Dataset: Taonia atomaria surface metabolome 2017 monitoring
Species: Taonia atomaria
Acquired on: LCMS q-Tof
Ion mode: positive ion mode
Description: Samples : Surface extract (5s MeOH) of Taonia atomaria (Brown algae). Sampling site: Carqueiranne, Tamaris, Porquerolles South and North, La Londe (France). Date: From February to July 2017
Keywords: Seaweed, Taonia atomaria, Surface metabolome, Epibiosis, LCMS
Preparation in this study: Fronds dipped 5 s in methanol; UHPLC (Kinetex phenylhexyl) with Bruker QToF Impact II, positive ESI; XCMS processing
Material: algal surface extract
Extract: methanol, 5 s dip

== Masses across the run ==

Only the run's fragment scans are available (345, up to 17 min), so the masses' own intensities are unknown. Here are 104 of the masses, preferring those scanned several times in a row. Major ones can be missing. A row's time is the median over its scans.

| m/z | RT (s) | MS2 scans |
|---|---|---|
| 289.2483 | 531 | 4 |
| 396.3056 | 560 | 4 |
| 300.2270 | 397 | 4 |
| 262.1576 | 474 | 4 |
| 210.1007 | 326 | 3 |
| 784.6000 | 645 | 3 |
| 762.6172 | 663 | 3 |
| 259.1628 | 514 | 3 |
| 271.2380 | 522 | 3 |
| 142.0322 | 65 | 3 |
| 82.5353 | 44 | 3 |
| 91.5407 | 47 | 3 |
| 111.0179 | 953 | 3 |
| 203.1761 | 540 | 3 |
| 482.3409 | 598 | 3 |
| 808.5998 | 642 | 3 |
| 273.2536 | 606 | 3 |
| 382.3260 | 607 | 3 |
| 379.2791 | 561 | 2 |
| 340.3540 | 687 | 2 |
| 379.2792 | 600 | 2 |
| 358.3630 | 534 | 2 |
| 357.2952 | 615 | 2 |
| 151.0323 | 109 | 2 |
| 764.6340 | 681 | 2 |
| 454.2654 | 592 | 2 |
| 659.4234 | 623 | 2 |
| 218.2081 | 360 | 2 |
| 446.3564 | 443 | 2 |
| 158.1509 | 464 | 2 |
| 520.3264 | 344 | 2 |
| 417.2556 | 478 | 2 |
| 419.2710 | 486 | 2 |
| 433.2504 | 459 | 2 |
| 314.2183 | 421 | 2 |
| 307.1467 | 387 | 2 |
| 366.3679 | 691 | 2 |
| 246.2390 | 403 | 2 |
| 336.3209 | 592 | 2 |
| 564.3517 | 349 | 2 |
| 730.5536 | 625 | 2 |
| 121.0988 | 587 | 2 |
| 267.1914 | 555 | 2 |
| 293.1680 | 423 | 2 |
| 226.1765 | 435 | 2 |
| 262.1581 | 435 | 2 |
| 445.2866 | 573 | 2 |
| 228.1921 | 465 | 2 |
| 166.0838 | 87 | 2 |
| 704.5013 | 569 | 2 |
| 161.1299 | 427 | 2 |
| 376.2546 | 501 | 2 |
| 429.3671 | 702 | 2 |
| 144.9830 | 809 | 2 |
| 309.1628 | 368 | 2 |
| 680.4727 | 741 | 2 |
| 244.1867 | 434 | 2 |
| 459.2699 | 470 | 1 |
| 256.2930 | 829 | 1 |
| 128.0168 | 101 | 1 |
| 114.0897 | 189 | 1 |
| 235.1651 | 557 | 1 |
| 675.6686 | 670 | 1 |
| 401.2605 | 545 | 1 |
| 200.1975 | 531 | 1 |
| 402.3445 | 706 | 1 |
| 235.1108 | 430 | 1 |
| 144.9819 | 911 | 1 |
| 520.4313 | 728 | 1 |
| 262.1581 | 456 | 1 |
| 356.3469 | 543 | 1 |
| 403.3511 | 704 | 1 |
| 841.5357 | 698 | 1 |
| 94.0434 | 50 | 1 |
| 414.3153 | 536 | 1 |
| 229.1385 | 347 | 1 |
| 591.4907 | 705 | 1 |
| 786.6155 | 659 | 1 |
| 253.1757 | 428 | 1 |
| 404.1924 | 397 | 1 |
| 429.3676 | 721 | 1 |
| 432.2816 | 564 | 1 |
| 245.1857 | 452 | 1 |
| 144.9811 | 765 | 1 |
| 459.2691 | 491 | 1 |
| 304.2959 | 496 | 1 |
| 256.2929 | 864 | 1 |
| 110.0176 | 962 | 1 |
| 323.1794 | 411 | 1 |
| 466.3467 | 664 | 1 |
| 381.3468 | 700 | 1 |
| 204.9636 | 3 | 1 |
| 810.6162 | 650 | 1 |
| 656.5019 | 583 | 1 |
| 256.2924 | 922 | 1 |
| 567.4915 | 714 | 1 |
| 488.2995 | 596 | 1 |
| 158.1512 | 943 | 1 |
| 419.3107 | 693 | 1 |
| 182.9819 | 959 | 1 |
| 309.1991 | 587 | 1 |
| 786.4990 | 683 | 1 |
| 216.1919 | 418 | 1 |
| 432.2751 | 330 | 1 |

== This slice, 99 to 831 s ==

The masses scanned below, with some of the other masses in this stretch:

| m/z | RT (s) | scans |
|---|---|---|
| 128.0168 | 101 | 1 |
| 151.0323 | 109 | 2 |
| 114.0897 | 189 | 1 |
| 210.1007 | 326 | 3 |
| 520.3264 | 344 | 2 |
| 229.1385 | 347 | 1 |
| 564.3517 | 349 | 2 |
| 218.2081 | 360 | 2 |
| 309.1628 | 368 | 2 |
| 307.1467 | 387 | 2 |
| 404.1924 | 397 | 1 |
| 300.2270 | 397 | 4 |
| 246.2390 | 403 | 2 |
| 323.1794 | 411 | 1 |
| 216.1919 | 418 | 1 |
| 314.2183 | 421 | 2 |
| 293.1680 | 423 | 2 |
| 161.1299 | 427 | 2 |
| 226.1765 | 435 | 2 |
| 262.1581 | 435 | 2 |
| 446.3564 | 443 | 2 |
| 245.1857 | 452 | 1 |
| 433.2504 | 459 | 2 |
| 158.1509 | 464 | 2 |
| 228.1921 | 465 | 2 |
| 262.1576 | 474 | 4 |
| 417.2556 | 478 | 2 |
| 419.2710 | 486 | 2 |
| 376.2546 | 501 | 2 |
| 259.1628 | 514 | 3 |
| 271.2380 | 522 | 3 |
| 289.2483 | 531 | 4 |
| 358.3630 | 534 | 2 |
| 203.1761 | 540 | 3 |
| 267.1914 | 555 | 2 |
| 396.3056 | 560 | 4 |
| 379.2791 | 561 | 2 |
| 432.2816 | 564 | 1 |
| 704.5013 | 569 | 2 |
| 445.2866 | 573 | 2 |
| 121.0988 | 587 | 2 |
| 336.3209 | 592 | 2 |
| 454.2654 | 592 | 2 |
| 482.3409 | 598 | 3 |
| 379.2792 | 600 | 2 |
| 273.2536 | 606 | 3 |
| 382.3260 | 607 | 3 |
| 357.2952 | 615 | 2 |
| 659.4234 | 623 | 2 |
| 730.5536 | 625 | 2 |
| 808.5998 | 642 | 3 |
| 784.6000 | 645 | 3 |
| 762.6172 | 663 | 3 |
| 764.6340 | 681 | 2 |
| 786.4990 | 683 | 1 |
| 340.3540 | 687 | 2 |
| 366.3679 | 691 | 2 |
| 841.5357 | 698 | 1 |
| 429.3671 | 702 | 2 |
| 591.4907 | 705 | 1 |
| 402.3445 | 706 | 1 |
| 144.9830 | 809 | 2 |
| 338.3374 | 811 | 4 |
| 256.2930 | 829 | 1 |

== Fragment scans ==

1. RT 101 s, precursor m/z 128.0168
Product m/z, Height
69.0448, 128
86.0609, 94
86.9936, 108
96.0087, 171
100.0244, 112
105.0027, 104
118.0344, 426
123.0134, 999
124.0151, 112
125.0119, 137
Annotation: Formula: undetermined. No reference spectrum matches.

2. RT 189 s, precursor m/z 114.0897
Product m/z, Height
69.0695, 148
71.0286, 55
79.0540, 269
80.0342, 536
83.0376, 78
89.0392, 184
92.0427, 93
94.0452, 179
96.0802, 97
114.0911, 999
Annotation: The ion is C6H12NO+.

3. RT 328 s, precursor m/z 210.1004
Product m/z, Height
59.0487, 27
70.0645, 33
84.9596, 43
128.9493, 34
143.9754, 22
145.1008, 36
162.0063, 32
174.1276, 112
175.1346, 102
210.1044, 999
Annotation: By mass alone: 145.1008 C11H13+, 70.0645 C4H8N+, 59.0487 C3H7O+. Formula: undetermined. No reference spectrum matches.

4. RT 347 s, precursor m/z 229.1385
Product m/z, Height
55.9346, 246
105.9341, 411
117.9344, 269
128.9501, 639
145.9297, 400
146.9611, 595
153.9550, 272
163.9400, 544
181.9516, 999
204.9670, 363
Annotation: Likely inorganic or metal-containing ion. Confidence 0.80.

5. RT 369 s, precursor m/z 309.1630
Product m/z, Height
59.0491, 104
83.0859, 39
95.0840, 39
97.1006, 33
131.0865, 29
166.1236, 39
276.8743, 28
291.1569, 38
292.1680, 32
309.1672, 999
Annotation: By mass alone: 97.1006 C7H13+, 83.0859 C6H11+, 59.0491 C3H7O+. Formula: undetermined. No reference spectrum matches.

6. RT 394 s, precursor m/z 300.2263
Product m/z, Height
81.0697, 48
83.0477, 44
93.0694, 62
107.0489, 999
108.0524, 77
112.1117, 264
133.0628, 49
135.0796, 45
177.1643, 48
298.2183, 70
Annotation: By mass alone: 112.1117 C7H14N+, 93.0694 C7H9+. Formula candidates: C15H30N3O3+, score 0.26. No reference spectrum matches.

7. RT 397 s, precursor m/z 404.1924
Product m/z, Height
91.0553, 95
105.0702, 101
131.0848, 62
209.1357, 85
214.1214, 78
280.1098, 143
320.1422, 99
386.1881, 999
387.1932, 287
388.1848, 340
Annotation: By mass alone: 131.0848 C10H11+, 105.0702 C8H9+. Formula: undetermined. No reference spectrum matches.

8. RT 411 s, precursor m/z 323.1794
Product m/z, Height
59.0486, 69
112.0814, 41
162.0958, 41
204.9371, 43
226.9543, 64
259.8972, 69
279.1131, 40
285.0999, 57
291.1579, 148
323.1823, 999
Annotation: By mass alone: 59.0486 C3H7O+. Formula: undetermined. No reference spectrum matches.

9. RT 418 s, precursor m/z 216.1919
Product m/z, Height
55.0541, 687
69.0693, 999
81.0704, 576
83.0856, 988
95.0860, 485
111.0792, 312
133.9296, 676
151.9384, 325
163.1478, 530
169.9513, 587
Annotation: Formula: undetermined. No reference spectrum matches.

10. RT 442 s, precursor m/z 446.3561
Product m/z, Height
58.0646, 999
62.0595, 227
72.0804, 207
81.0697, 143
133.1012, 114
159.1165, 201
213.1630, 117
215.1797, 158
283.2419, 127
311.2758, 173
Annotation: By mass alone: 159.1165 C12H15+, 133.1012 C10H13+, 81.0697 C6H9+, 72.0804 C4H10N+, 62.0595 C2H8NO+, 58.0646 C3H8N+. Formula: undetermined. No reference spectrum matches.

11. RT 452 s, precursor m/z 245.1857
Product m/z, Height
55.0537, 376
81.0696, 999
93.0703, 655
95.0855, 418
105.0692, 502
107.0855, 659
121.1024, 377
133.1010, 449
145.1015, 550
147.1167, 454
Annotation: By mass alone: 107.0855 C8H11+, 95.0855 C7H11+, 81.0696 C6H9+, 55.0537 C4H7+. Formula: undetermined. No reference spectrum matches.

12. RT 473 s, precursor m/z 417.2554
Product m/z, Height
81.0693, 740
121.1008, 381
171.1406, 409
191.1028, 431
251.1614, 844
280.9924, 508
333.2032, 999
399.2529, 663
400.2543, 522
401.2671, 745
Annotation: By mass alone: 121.1008 C9H13+, 81.0693 C6H9+. Formula: undetermined. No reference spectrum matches.

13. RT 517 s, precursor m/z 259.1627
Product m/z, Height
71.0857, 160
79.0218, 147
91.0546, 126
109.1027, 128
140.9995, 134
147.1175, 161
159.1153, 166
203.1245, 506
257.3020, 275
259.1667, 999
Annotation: By mass alone: 71.0857 C5H11+. Formula: undetermined. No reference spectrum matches.

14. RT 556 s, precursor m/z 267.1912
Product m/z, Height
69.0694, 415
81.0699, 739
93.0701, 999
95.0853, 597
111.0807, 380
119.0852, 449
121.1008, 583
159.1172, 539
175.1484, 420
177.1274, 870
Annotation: By mass alone: 69.0694 C5H9+. Formula: undetermined. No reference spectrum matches.

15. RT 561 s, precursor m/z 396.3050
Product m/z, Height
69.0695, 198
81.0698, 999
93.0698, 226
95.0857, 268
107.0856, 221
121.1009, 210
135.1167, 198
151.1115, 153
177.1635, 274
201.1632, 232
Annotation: Probably MG 20:4, C23H38O4, as [M+NH4]+. Confidence 0.77.
Assigned peaks:
- m/z 201.1632 C15H21+
- m/z 177.1635 C13H21+
- m/z 151.1115 C10H15O+
- m/z 135.1167 C10H15+
- m/z 121.1009 C9H13+
- m/z 107.0856 C8H11+
- m/z 95.0857 C7H11+
- m/z 93.0698 C7H9+
- m/z 81.0698 C6H9+
- m/z 69.0695 C5H9+

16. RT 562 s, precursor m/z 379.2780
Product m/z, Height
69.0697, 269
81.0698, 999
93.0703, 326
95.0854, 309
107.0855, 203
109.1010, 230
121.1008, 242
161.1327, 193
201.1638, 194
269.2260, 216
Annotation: Comes out with scan 15, and the two masses fit one molecule, C23H38O4, as [M+NH4]+ there and [M+H]+ here. Without that clue: By mass alone: 161.1327 C12H17+, 121.1008 C9H13+, 109.1010 C8H13+, 107.0855 C8H11+, 95.0854 C7H11+, 93.0703 C7H9+, 81.0698 C6H9+, 69.0697 C5H9+. Formula: undetermined. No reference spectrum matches.

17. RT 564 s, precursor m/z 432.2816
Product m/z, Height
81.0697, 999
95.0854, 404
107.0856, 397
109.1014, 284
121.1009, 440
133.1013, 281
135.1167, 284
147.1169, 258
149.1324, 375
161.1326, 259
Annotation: By mass alone: 161.1326 C12H17+, 149.1324 C11H17+, 147.1169 C11H15+, 135.1167 C10H15+, 133.1013 C10H13+, 121.1009 C9H13+, 109.1014 C8H13+, 107.0856 C8H11+, 95.0854 C7H11+, 81.0697 C6H9+. Formula candidates: C24H38N3O4+, score 0.25. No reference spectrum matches. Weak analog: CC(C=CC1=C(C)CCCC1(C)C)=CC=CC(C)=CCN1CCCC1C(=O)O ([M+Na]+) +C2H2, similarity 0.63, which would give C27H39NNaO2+.

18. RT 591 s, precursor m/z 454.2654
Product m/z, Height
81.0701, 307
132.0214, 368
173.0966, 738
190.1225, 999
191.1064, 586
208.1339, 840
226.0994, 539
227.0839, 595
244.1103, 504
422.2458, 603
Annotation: By mass alone: 81.0701 C6H9+. Formula: undetermined. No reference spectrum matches.

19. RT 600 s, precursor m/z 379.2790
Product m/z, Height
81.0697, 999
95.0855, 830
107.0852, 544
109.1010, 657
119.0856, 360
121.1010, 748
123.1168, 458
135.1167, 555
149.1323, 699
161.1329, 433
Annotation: Tentative composition C23H39O4+.
Assigned peaks:
- m/z 161.1329 C12H17+
- m/z 149.1323 C11H17+
- m/z 135.1167 C10H15+
- m/z 123.1168 C9H15+
- m/z 121.1010 C9H13+
- m/z 119.0856 C9H11+
- m/z 109.1010 C8H13+
- m/z 107.0852 C8H11+
- m/z 95.0855 C7H11+
- m/z 81.0697 C6H9+

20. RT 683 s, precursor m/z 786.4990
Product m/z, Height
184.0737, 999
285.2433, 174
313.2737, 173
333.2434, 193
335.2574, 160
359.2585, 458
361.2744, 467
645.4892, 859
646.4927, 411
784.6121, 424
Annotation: Tentative composition C45H73NO8P+. Confidence 0.84. Likely class: Glycerophospholipids.
Assigned peaks:
- m/z 645.4892 C43H65O4+ (C2H8NO4P lost)
- m/z 361.2744 C23H37O3+
- m/z 359.2585 C23H35O3+
- m/z 335.2574 C21H35O3+
- m/z 333.2434 C21H33O3+
- m/z 313.2737 C19H37O3+
- m/z 285.2433 C17H33O3+
- m/z 184.0737 C5H15NO4P+

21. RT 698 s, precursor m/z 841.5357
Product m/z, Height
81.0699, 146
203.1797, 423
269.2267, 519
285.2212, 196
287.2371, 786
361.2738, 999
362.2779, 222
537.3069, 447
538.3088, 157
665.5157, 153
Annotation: By mass alone: 81.0699 C6H9+. Formula: undetermined. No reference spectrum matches.

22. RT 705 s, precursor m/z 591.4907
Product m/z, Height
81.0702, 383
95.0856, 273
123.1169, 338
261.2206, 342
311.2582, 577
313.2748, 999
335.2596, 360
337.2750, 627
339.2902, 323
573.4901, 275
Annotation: By mass alone: 123.1169 C9H15+, 95.0856 C7H11+, 81.0702 C6H9+. Formula candidates: C37H67O5+, score 0.36; C35H68NaO5+, score 0.09. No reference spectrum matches.

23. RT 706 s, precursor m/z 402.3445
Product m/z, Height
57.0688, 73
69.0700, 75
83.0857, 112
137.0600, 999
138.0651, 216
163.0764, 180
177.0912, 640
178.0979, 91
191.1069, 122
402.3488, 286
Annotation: By mass alone: 83.0857 C6H11+, 69.0700 C5H9+, 57.0688 C4H9+. Formula: undetermined. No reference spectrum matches.

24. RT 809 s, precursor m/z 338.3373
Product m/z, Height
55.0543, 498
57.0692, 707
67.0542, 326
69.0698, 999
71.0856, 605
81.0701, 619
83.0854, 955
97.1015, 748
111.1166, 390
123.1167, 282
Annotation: Likely formula C22H43NO ([M+H]+, ion C22H44NO+). Confidence 0.89. Likely class: Fatty Acyls.
Assigned peaks:
- m/z 123.1167 C9H15+
- m/z 111.1166 C8H15+
- m/z 97.1015 C7H13+
- m/z 83.0854 C6H11+
- m/z 81.0701 C6H9+
- m/z 71.0856 C5H11+
- m/z 69.0698 C5H9+
- m/z 67.0542 C5H7+
- m/z 57.0692 C4H9+
- m/z 55.0543 C4H7+

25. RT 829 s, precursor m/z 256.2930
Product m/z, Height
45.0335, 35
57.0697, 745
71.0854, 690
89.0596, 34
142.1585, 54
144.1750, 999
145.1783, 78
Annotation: Formula: undetermined. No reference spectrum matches.

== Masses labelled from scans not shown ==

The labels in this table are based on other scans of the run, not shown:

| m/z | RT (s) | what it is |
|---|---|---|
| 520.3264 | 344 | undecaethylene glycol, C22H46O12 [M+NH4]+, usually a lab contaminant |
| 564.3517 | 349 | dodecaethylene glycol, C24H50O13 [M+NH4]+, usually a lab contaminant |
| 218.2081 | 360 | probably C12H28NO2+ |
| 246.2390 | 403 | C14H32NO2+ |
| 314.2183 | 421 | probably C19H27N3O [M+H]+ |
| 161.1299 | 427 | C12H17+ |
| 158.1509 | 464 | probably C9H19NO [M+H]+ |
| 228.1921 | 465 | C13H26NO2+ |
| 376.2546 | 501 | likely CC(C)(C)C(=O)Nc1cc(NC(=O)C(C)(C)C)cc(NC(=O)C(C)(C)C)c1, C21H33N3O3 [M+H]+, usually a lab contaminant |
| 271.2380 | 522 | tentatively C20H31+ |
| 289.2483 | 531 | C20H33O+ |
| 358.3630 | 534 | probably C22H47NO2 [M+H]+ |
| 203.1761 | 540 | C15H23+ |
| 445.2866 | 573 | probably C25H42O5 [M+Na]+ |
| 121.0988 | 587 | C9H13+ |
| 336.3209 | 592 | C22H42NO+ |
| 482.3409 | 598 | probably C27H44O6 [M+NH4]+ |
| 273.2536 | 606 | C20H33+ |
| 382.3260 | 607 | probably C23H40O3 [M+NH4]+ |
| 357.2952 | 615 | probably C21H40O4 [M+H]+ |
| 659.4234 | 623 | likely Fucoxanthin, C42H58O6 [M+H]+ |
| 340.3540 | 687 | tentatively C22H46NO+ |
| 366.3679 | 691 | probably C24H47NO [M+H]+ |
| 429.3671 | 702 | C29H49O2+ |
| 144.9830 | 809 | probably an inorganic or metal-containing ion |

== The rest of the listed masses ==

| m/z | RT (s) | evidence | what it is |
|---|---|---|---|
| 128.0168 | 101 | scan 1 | no label |
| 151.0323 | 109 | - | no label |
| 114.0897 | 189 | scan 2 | probably C6H12NO+ |
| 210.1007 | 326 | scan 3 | no label |
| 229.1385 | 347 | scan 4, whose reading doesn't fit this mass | no label |
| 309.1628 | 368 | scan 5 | no label |
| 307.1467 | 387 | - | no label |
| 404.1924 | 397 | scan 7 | no label |
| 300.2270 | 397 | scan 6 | no label |
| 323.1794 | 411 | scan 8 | no label |
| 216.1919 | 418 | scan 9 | no label |
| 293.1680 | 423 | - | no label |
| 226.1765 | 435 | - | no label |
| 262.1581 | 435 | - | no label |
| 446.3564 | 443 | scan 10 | no label |
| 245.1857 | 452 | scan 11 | no label |
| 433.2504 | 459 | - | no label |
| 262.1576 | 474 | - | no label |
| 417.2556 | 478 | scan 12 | no label |
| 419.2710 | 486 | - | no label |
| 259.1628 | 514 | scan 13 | no label |
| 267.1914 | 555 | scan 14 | no label |
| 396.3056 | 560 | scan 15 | likely MG 20:4, C23H38O4 [M+NH4]+ |
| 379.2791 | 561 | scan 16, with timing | probably [M+H]+ of the molecule that gives 396.3056 (likely MG 20:4) |
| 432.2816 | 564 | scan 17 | no label |
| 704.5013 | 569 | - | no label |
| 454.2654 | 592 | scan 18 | no label |
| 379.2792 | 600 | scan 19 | tentatively C23H39O4+ |
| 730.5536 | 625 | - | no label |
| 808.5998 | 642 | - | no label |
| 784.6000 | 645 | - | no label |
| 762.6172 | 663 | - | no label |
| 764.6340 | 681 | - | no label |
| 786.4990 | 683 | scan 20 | tentatively C45H73NO8P+ |
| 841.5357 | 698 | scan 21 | no label |
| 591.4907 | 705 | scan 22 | no label |
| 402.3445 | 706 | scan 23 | no label |
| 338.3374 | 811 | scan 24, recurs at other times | probably C22H43NO [M+H]+ (perhaps background, or a peak's tail) |
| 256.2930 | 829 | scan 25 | no label |

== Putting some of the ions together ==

- At 560 s, 2 masses probably come from one molecule, likely MG 20:4 (C23H38O4): 396.3056 [M+NH4]+ and 379.2791 [M+H]+.